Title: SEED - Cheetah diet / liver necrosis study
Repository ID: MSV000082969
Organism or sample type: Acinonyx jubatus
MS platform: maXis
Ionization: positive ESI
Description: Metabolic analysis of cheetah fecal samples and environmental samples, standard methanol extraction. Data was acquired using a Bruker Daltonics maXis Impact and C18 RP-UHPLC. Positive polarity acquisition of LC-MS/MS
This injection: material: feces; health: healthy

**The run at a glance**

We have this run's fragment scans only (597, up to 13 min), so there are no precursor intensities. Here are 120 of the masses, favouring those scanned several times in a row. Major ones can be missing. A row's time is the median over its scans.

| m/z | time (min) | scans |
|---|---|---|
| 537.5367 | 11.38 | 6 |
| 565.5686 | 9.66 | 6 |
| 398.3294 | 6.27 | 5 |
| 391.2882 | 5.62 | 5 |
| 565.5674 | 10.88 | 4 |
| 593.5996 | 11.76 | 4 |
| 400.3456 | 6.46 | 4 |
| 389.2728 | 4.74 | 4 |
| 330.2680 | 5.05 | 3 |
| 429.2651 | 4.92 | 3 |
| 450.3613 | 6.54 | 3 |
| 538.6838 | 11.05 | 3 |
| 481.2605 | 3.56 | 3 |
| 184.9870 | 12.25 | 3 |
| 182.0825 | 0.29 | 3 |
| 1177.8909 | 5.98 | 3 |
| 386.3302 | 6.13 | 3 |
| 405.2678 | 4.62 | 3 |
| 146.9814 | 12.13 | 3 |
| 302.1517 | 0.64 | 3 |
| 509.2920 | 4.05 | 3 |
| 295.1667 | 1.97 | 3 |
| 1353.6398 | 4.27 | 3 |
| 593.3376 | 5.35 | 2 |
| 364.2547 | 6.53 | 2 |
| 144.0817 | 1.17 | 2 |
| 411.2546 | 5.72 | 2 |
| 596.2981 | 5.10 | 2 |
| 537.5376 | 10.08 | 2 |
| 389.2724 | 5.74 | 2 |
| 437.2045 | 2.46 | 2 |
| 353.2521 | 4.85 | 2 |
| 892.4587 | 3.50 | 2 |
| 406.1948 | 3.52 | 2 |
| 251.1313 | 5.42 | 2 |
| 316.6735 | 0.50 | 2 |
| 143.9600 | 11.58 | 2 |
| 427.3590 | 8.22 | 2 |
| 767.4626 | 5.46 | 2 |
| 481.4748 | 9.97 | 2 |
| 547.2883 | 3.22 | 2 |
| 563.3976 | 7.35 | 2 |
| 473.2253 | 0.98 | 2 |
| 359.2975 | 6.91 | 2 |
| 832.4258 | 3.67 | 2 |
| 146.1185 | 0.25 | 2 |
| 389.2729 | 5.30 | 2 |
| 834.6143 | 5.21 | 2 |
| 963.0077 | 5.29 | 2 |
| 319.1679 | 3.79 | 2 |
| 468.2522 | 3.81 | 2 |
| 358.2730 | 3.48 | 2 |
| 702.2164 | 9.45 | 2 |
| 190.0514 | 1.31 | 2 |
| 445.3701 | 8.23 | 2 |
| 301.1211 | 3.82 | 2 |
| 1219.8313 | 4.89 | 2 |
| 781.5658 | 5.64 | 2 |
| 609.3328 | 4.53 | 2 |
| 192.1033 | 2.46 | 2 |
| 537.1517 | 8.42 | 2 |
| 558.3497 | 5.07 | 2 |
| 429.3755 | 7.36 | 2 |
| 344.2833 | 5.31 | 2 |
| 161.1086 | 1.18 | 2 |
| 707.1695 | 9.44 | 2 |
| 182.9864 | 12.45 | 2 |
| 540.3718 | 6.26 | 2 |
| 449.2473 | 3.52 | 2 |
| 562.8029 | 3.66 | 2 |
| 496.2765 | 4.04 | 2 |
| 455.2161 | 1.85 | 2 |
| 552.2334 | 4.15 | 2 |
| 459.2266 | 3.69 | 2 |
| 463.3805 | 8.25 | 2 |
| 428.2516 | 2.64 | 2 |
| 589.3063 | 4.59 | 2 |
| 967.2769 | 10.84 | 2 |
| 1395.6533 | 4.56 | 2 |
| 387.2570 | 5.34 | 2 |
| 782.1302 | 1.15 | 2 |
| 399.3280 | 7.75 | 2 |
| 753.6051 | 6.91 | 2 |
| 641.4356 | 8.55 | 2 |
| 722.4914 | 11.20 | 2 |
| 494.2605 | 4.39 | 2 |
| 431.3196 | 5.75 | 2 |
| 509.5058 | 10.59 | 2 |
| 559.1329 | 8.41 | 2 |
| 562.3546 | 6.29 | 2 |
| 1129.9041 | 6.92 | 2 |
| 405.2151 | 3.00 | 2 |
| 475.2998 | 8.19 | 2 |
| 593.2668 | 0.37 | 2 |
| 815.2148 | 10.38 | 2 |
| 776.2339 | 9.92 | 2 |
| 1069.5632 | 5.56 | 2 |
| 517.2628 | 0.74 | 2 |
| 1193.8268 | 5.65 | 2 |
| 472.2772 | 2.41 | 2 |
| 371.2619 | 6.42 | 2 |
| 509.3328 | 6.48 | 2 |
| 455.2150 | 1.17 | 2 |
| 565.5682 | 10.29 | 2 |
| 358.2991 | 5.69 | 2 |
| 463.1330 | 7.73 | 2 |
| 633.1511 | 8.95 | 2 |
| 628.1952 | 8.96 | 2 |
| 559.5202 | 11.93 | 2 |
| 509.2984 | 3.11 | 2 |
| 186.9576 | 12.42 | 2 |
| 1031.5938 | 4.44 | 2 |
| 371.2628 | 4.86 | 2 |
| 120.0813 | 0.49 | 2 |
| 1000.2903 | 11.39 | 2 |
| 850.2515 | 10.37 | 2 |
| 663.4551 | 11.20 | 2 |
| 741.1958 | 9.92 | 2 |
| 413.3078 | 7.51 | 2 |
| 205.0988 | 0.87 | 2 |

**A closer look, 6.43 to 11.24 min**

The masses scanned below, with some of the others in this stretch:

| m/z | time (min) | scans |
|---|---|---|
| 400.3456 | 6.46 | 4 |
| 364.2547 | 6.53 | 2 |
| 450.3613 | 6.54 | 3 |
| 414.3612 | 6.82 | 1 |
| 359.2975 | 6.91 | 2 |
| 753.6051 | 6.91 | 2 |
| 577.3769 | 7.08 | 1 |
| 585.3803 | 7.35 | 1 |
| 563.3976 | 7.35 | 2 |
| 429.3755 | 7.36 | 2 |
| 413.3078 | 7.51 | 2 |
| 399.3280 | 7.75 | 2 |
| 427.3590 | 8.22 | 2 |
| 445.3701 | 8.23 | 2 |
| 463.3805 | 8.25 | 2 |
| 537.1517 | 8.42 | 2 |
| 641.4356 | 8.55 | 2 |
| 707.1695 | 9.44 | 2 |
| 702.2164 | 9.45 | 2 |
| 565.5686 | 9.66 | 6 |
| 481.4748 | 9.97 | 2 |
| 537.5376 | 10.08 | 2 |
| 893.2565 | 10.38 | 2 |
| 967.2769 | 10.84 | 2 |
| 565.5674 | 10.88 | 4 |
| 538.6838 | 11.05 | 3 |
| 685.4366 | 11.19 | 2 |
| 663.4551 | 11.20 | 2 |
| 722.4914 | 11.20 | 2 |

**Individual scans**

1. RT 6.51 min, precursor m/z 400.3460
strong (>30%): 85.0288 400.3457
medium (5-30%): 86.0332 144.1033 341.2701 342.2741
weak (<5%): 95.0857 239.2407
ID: Level 3: CAR 16:0 | C23H45NO4 | [M+H]+.
Fragment ions:
400.3457 precursor
341.2701 C20H37O4+ (loss of C3H9N)
144.1033 C7H14NO2+
95.0857 C7H11+
85.0288 C4H5O2+

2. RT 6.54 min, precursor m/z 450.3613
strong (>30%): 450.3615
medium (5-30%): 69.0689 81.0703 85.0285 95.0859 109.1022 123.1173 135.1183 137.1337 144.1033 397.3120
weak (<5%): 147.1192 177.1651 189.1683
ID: acylcarnitine; CAR 20:3; C27H47NO4; [M+H]+. The chain is known only by its carbons and double bonds.
Fragment ions:
450.3615 precursor
397.3120 C27H41O2+ (loss of 2 H2O + NH3)
177.1651 C13H21+
144.1033 C7H14NO2+
137.1337 C10H17+
135.1183 C10H15+
123.1173 C9H15+
109.1022 C8H13+
95.0859 C7H11+
85.0285 C4H5O2+
81.0703 C6H9+

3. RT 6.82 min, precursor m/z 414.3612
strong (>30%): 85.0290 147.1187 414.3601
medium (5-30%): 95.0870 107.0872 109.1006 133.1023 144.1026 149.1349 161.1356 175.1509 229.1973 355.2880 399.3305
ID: Level 3: CAR 17:0 | C24H47NO4 | [M+H]+.
Fragment ions:
414.3601 precursor
355.2880 C21H39O4+ (loss of C3H9N)
147.1187 C11H15+
144.1026 C7H14NO2+
133.1023 C10H13+
107.0872 C8H11+
95.0870 C7H11+
85.0290 C4H5O2+

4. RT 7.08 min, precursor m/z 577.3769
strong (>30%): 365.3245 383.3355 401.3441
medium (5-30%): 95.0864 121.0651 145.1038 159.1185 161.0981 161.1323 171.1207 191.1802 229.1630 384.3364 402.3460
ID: Best ion formula, uncertain: C33H53O8+. Estimated probability 0.69.
Fragment ions:
401.3441 C27H45O2+ (loss of C6H8O6)
383.3355 C27H43O+ (loss of C6H10O7)
365.3245 C27H41+
191.1802 C14H23+
161.0981 C11H13O+
159.1185 C12H15+
121.0651 C8H9O+
95.0864 C7H11+
Candidates for C33H52O8 [M+H]+, with the chance of each:
18% 1-Hydroxyvitamin D3 3-glucopyranoside, C=C1C(=CC=C2CCCC3(C)C2CCC3C(C)CCCC(C)C)CC(OC2OC(C(=O)O)C(O)C(O)C2O)CC1O
82% something else

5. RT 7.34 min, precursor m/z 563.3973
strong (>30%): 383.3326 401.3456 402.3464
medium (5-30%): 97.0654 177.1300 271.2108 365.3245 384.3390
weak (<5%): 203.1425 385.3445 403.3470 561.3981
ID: C33H55O7+; most likely C33H54O7 as [M+H]+. No structure assigned. Estimated probability 0.96.
Fragment ions:
401.3456 C27H45O2+ (loss of C6H10O5)
383.3326 C27H43O+ (loss of C6H12O6)
365.3245 C27H41+ (loss of C6H14O7)
177.1300 C12H17O+
97.0654 C6H9O+

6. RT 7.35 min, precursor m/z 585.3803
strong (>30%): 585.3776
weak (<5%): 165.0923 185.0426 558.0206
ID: Appears at about the same time as scan 5, and together they fit one molecule, C33H54O7, as [M+H]+ there and [M+Na]+ here. That would make the ion C33H54NaO7+.
Fragment ions:
585.3776 precursor
185.0426 C6H10NaO5+
165.0923 C10H13O2+

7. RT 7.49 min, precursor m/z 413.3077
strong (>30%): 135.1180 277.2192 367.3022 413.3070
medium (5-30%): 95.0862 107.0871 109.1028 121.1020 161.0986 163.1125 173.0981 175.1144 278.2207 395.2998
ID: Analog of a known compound (CC(CCC(=O)O)C1CCC2C3=CC=C4CC(=O)CCC4(C)C3CCC21C); mass difference +42.0470, +C3H6. Likely C27H40O3, observed as [M+H]+. The scaffold is a hypothesis.
Fragment ions:
413.3070 precursor
395.2998 C27H39O2+ (loss of H2O)
277.2192 C18H29O2+ (loss of C9H12O)
175.1144 C12H15O+
173.0981 C12H13O+
163.1125 C11H15O+
135.1180 C10H15+
121.1020 C9H13+
107.0871 C8H11+
95.0862 C7H11+

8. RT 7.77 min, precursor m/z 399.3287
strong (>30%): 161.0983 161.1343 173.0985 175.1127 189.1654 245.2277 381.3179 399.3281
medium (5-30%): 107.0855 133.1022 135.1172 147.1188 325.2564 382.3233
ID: Ion formula C27H43O2+; adduct and structure open. Estimated probability 1.00. Likely class: Steroids and steroid derivatives.
Fragment ions:
399.3281 precursor
381.3179 C27H41O+ (loss of H2O)
325.2564 C23H33O+ (loss of C4H10O)
245.2277 C18H29+ (loss of C9H14O2)
189.1654 C14H21+
175.1127 C12H15O+
173.0985 C12H13O+
161.1343 C12H17+
161.0983 C11H13O+
147.1188 C11H15+
135.1172 C10H15+
133.1022 C10H13+
107.0855 C8H11+

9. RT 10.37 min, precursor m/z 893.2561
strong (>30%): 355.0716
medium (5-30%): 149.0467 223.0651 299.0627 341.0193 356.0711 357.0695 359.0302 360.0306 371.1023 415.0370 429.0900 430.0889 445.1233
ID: Likely siloxane background ion. Estimated probability 0.95.

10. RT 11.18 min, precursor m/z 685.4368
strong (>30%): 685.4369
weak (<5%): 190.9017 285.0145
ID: Likely siloxane background ion. Estimated probability 0.95.

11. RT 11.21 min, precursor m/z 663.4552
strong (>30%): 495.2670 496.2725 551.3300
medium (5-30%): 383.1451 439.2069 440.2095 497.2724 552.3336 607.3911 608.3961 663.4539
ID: Neutral formula C42H63O4P ([M+H]+); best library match Tris(2,4-di-tert-butylphenyl)phosphate, SMILES CC(C)(C)c1ccc(OP(=O)(Oc2ccc(C(C)(C)C)cc2C(C)(C)C)Oc2ccc(C(C)(C)C)cc2C(C)(C)C)c(C(C)(C)C)c1.
Fragment ions:
663.4539 precursor
551.3300 C34H48O4P+ (loss of C8H16)
495.2670 C30H40O4P+ (loss of C12H24)
439.2069 C26H32O4P+
383.1451 C22H24O4P+

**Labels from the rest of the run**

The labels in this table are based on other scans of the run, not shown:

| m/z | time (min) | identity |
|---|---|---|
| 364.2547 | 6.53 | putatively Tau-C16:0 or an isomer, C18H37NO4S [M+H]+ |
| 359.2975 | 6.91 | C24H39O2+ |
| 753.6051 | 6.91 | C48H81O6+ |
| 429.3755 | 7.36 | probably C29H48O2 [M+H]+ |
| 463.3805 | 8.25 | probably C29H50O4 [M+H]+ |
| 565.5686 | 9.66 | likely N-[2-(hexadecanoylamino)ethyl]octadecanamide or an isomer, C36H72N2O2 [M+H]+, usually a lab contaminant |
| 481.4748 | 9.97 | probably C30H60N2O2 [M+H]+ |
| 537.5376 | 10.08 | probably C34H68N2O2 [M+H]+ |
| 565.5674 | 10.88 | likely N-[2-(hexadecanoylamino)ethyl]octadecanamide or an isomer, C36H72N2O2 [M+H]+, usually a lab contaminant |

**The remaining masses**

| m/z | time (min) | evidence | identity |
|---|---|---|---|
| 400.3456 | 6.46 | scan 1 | CAR 16:0, C23H45NO4 [M+H]+ |
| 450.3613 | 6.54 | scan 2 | CAR 20:3, C27H47NO4 [M+H]+ |
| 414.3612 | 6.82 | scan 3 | CAR 17:0, C24H47NO4 [M+H]+ |
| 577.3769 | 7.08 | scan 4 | tentatively C33H53O8+ |
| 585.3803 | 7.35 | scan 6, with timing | probably [M+Na]+ of the molecule that gives 563.3976 (C33H54O7) |
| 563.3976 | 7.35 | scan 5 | probably C33H54O7 [M+H]+ |
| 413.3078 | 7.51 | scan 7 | probably C27H40O3 [M+H]+ |
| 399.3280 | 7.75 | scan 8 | C27H43O2+ |
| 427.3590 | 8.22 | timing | probably [M+H-2H2O]+ of the molecule that gives 463.3805 (C29H50O4) |
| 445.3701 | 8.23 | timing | probably [M+H-H2O]+ of the molecule that gives 463.3805 (C29H50O4) |
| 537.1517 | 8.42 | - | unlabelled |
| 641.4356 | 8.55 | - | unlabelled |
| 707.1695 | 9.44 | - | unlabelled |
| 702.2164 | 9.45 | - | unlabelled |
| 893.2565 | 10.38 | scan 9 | probably a siloxane background ion |
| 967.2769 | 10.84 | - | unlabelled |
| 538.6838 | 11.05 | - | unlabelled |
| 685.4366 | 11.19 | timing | probably [M+Na]+ of the molecule that gives 663.4551 (putatively Tris(2,4-di-tert-butylphenyl)phosphate), usually a lab contaminant |
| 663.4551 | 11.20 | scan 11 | putatively Tris(2,4-di-tert-butylphenyl)phosphate, C42H63O4P [M+H]+, usually a lab contaminant |
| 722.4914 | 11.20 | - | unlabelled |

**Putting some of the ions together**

- At 7.35 min, 2 masses probably come from one molecule, C33H54O7: 563.3976 [M+H]+ and 585.3803 [M+Na]+.
- At 8.25 min, 3 masses probably come from one molecule, C29H50O4: 463.3805 [M+H]+, 445.3701 [M+H-H2O]+ and 427.3590 [M+H-2H2O]+.
- At 11.20 min, 2 masses probably come from one molecule, putatively Tris(2,4-di-tert-butylphenyl)phosphate (C42H63O4P), usually a lab contaminant: 663.4551 [M+H]+ and 685.4366 [M+Na]+.